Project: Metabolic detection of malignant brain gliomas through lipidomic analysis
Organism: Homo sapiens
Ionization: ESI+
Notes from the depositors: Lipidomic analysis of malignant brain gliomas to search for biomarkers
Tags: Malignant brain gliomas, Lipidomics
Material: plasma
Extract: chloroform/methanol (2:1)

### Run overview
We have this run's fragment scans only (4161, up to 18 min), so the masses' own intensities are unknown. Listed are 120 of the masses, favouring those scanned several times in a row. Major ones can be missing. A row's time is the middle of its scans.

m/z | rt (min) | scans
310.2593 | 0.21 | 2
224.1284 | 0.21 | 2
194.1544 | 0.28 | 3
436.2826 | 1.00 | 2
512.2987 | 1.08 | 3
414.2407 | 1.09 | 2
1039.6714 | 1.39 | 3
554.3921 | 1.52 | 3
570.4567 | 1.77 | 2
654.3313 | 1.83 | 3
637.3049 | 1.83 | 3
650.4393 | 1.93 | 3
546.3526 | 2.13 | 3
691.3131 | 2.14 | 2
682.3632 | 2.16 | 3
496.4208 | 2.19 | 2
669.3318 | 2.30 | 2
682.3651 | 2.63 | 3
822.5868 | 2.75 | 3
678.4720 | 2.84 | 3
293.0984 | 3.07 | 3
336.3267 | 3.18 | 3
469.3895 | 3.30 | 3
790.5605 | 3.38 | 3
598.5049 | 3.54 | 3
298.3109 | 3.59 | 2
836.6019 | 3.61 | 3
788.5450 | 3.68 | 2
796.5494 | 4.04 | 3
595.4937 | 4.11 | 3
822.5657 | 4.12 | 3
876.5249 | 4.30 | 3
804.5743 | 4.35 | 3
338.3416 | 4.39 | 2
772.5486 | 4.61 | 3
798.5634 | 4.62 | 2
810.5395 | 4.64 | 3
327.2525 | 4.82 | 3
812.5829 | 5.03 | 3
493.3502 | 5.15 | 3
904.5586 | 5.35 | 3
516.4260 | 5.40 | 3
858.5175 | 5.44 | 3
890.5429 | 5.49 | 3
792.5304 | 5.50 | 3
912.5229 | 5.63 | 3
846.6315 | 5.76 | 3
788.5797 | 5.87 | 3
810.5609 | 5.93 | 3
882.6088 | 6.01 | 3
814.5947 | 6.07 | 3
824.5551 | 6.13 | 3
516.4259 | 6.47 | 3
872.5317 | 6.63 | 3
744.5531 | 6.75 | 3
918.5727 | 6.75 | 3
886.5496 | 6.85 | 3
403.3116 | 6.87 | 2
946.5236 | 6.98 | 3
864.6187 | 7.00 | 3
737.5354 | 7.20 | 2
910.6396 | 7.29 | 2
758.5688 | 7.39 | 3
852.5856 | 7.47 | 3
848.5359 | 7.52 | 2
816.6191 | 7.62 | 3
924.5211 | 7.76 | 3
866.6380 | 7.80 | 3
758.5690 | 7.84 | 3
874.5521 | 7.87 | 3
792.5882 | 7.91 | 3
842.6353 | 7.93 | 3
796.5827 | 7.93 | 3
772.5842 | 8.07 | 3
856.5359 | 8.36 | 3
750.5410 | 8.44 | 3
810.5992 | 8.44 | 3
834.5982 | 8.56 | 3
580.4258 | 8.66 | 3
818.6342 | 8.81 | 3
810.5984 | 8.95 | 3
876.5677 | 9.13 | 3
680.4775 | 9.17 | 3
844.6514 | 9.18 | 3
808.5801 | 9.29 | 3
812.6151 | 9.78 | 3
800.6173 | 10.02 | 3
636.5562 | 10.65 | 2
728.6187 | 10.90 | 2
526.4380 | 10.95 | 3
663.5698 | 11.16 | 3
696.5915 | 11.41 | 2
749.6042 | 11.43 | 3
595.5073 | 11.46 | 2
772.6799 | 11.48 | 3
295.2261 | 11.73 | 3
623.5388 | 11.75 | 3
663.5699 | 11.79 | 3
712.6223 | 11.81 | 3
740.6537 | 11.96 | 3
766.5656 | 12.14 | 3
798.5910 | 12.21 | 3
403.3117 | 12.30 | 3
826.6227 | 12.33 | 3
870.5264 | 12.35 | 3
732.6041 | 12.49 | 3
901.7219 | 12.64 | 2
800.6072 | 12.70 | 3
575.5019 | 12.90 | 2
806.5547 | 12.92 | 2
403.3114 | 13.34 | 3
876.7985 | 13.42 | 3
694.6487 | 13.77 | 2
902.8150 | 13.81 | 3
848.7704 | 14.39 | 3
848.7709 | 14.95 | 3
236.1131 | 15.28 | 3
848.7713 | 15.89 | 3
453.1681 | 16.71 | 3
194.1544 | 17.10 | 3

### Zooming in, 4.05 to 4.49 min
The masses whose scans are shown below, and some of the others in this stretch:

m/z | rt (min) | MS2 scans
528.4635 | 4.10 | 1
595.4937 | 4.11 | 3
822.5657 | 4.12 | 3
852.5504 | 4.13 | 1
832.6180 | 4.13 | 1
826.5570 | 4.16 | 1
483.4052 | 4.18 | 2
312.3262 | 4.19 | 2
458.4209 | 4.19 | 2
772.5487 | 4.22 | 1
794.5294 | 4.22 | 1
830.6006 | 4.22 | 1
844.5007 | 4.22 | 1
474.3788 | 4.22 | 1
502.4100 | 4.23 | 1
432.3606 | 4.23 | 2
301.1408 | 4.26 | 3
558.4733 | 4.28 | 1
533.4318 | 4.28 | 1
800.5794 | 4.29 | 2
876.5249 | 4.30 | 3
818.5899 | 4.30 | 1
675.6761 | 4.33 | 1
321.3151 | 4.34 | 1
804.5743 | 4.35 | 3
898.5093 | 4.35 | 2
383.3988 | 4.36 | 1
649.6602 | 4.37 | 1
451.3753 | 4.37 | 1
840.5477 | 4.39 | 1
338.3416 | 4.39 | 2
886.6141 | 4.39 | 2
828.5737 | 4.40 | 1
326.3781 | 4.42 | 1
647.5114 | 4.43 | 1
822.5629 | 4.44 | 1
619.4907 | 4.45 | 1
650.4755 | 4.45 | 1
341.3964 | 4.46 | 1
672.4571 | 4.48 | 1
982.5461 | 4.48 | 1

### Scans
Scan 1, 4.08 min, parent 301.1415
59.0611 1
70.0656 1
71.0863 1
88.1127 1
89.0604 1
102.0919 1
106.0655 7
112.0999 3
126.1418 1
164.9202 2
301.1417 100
Low-mass fragments fit 106.0655 C7H8N+, 89.0604 C4H9O2+, 88.1127 C5H14N+, 71.0863 C5H11+, 70.0656 C4H8N+, 59.0611 C2H7N2+. Often a marker: 89.0604 (polyethylene glycol unit), 70.0656 (proline immonium); isomers are possible. Formula: undetermined. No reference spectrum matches.

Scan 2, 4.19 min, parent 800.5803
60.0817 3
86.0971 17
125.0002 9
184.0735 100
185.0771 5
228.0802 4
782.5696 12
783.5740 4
Best ion formula, uncertain: C44H83NO9P+. Estimated probability 0.88.
Peaks: 782.5696 = C44H81NO8P+ loss of H2O; 125.0002 = C2H6O4P+; 86.0971 = C5H12N+

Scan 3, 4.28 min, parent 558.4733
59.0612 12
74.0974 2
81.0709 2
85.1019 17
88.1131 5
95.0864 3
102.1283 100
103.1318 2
Low-mass fragments fit 102.1283 C6H16N+, 88.1131 C5H14N+, 85.1019 C6H13+. Formula candidates: C32H64NO6+, score 0.82. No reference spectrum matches.

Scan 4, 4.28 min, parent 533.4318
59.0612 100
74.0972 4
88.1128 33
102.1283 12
Composition C32H57N2O4+; not identified further. Another ion of the same compound would help confirm this. Estimated probability 0.91.
Peaks: 102.1283 = C6H16N+; 88.1128 = C5H14N+; 74.0972 = C4H12N+; 59.0612 = C2H7N2+

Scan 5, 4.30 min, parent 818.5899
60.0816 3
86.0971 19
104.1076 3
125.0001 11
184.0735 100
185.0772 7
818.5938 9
A weak lead: PC 36:2;O2, C44H84NO10P, [M+H]+. Estimated probability 0.68.
Peaks: 818.5938 = precursor; 125.0001 = C2H6O4P+; 86.0971 = C5H12N+

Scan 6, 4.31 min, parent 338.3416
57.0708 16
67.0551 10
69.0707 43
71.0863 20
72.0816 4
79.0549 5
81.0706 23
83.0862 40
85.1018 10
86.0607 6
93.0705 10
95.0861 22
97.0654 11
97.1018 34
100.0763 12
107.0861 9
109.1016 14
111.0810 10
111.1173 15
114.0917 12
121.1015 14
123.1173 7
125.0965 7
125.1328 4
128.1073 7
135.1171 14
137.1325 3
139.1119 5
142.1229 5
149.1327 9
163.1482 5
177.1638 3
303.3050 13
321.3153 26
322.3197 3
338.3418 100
Composition C22H44NO+; not identified further. Estimated probability 1.00.
Peaks: 338.3418 = precursor; 321.3153 = C22H41O+ loss of NH3; 303.3050 = C22H39+ loss of H2O + NH3; 177.1638 = C13H21+; 163.1482 = C12H19+; 149.1327 = C11H17+; 142.1229 = C8H16NO+; 139.1119 = C9H15O+; 137.1325 = C10H17+; 135.1171 = C10H15+; 128.1073 = C7H14NO+; 125.1328 = C9H17+; 125.0965 = C8H13O+; 123.1173 = C9H15+; 121.1015 = C9H13+; 114.0917 = C6H12NO+; 111.1173 = C8H15+; 111.0810 = C7H11O+; 109.1016 = C8H13+; 107.0861 = C8H11+; 100.0763 = C5H10NO+; 97.1018 = C7H13+; 97.0654 = C6H9O+; 95.0861 = C7H11+; 93.0705 = C7H9+; 86.0607 = C4H8NO+; 85.1018 = C6H13+; 83.0862 = C6H11+; 81.0706 = C6H9+; 79.0549 = C6H7+; 72.0816 = C4H10N+; 71.0863 = C5H11+; 69.0707 = C5H9+; 67.0551 = C5H7+; 57.0708 = C4H9+

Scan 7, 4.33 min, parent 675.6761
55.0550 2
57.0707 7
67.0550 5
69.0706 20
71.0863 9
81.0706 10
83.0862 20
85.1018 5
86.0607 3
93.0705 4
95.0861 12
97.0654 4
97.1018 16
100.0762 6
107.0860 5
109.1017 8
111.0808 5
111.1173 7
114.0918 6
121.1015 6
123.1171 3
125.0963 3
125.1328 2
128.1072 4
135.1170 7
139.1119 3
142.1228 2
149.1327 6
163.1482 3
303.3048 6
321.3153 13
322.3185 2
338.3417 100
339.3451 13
Composition C44H87N2O2+; not identified further. Estimated probability 0.98.
Peaks: 338.3417 = C22H44NO+; 321.3153 = C22H41O+; 303.3048 = C22H39+; 149.1327 = C11H17+; 135.1170 = C10H15+; 121.1015 = C9H13+; 114.0918 = C6H12NO+; 111.1173 = C8H15+; 111.0808 = C7H11O+; 109.1017 = C8H13+; 107.0860 = C8H11+; 100.0762 = C5H10NO+; 97.1018 = C7H13+; 97.0654 = C6H9O+; 95.0861 = C7H11+; 93.0705 = C7H9+; 85.1018 = C6H13+; 83.0862 = C6H11+; 81.0706 = C6H9+; 71.0863 = C5H11+; 69.0706 = C5H9+; 67.0550 = C5H7+; 57.0707 = C4H9+

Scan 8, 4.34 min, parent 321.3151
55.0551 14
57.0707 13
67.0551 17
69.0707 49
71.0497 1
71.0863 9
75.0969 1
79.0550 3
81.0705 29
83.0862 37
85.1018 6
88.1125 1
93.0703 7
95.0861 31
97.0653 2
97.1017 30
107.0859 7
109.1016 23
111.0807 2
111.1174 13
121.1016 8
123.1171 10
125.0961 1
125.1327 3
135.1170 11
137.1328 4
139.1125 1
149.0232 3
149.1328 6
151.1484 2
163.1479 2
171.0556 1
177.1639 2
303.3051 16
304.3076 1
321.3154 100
Composition C22H41O+; not identified further. Estimated probability 1.00.
Peaks: 321.3154 = precursor; 303.3051 = C22H39+ loss of H2O; 177.1639 = C13H21+; 149.1328 = C11H17+; 137.1328 = C10H17+; 135.1170 = C10H15+; 125.1327 = C9H17+; 123.1171 = C9H15+; 121.1016 = C9H13+; 111.1174 = C8H15+; 109.1016 = C8H13+; 107.0859 = C8H11+; 97.1017 = C7H13+; 97.0653 = C6H9O+; 95.0861 = C7H11+; 93.0703 = C7H9+; 85.1018 = C6H13+; 83.0862 = C6H11+; 81.0705 = C6H9+; 79.0550 = C6H7+; 71.0863 = C5H11+; 69.0707 = C5H9+; 67.0551 = C5H7+; 57.0707 = C4H9+; 55.0551 = C4H7+

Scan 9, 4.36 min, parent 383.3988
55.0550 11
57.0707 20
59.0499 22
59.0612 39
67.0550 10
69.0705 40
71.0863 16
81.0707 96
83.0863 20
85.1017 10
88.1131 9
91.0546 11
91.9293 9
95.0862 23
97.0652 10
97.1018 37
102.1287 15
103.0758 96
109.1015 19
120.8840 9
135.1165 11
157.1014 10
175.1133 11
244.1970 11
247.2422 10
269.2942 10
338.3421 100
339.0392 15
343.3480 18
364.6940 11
Neutral losses: C2H7N to 338.3421. Low-mass fragments fit 157.1014 C12H13+, 109.1015 C8H13+, 102.1287 C6H16N+, 97.1018 C7H13+, 95.0862 C7H11+, 91.0546 C7H7+, 88.1131 C5H14N+, 85.1017 C6H13+, 83.0863 C6H11+, 81.0707 C6H9+, 71.0863 C5H11+, 69.0705 C5H9+, 67.0550 C5H7+, 59.0612 C2H7N2+, 59.0499 C3H7O+, 57.0707 C4H9+, 55.0550 C4H7+. Formula: undetermined. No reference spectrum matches.

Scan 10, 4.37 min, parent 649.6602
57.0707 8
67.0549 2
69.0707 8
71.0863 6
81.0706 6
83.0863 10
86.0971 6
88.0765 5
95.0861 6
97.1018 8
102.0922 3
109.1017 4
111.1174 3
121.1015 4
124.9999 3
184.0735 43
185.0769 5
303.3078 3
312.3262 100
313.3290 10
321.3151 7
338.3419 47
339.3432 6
Low-mass fragments fit 97.1018 C7H13+, 95.0861 C7H11+, 88.0765 C4H10NO+, 86.0971 C5H12N+, 83.0863 C6H11+, 81.0706 C6H9+, 71.0863 C5H11+, 69.0707 C5H9+, 57.0707 C4H9+. Formula: undetermined. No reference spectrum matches.

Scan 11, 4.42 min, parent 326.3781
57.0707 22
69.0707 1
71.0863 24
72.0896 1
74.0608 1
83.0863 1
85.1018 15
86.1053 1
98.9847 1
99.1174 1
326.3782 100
Composition C22H48N+; not identified further. Estimated probability 0.99.
Peaks: 326.3782 = precursor; 85.1018 = C6H13+; 71.0863 = C5H11+; 57.0707 = C4H9+

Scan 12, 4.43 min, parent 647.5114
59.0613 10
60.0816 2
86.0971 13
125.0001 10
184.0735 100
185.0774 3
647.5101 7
[M+H]+ of SM 30:1;O2, C35H71N2O6P (rule-based lipid annotation).
Peaks: 647.5101 = precursor; 125.0001 = C2H6O4P+; 86.0971 = C5H12N+; 59.0613 = C2H7N2+

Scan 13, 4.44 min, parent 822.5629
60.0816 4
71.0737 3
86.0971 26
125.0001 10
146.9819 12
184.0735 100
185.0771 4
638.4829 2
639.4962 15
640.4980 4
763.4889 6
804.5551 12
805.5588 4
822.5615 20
Best ion formula, uncertain: C44H82NNaO9P+. Another ion of the same compound would help confirm this. Estimated probability 0.84.
Peaks: 822.5615 = precursor; 804.5551 = C44H80NNaO8P+ loss of H2O; 763.4889 = C41H73NaO9P+ loss of C3H9N; 146.9819 = C2H5NaO4P+; 86.0971 = C5H12N+

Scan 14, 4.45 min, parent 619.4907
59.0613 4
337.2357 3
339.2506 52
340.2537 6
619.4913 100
Best ion formula, uncertain: C36H68NaO6+. Estimated probability 0.61.
Peaks: 619.4913 = precursor; 339.2506 = C18H36NaO4+; 337.2357 = C18H34NaO4+

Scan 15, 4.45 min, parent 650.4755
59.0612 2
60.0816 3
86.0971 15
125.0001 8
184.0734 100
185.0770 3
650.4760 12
phosphatidylcholine; PC 26:0; C34H68NO8P; [M+H]+. Sum composition; the individual chains are not resolved.
Peaks: 650.4760 = precursor; 125.0001 = C2H6O4P+; 86.0971 = C5H12N+

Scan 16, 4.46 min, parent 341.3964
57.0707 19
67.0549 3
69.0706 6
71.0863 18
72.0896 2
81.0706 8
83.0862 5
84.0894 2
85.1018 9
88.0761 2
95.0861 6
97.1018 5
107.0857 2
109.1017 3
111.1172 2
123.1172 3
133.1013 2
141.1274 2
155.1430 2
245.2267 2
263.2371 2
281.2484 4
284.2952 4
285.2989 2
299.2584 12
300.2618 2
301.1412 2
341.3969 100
Low-mass fragments fit 133.1013 C10H13+, 123.1172 C9H15+, 111.1172 C8H15+, 109.1017 C8H13+, 107.0857 C8H11+, 97.1018 C7H13+, 95.0861 C7H11+, 88.0761 C4H10NO+, 85.1018 C6H13+, 83.0862 C6H11+, 81.0706 C6H9+, 71.0863 C5H11+, 69.0706 C5H9+, 67.0549 C5H7+, 57.0707 C4H9+. Formula: undetermined. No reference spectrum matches.

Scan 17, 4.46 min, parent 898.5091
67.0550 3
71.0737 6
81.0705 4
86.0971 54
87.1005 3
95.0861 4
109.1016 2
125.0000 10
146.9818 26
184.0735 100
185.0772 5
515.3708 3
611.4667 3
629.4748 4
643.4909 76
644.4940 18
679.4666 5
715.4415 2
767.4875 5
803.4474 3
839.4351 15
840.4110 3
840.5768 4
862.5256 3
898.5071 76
Neutral losses: C3H9N to 839.4351. Low-mass fragments fit 86.0971 C5H12N+. Formula: undetermined. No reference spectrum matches.

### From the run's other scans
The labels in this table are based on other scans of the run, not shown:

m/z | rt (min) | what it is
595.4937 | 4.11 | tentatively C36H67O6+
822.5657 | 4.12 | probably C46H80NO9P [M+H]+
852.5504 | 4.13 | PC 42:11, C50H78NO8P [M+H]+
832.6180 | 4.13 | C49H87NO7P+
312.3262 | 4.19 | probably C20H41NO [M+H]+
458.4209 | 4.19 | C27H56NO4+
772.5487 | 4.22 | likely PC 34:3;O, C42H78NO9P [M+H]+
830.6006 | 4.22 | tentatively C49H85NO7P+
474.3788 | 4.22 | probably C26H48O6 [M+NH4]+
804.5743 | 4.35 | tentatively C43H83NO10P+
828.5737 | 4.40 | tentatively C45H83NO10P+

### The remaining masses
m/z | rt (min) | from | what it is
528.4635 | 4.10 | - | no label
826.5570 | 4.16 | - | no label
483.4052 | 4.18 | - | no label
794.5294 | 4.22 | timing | probably [M+Na]+ of the molecule that gives 772.5487 (likely PC 34:3;O)
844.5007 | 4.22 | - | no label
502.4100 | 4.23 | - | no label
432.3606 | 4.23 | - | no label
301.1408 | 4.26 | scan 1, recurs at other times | no label (perhaps background, or a peak's tail)
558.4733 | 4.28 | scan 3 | no label
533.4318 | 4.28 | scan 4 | probably C32H57N2O4+
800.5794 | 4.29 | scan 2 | tentatively C44H83NO9P+
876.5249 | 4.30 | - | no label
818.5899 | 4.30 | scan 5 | tentatively PC 36:2;O2, C44H84NO10P [M+H]+
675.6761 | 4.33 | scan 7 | C44H87N2O2+
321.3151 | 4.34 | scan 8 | C22H41O+
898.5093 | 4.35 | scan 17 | no label
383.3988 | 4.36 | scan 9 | no label
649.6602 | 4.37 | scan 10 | no label
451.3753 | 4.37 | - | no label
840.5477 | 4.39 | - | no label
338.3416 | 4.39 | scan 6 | C22H44NO+
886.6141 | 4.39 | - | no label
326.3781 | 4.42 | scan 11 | C22H48N+
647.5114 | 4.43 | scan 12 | SM 30:1;O2, C35H71N2O6P [M+H]+
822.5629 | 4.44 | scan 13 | tentatively C44H82NNaO9P+
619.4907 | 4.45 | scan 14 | tentatively C36H68NaO6+
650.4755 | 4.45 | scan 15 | PC 26:0, C34H68NO8P [M+H]+
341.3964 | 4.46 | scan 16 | no label
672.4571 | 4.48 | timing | probably [M+Na]+ of the molecule that gives 650.4755 (PC 26:0)
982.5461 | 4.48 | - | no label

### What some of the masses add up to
- At 4.22 min, 2 masses probably come from one molecule, likely PC 34:3;O (C42H78NO9P): 772.5487 [M+H]+ and 794.5294 [M+Na]+.
- At 4.45 min, 2 masses probably come from one molecule, PC 26:0 (C34H68NO8P): 650.4755 [M+H]+ and 672.4571 [M+Na]+.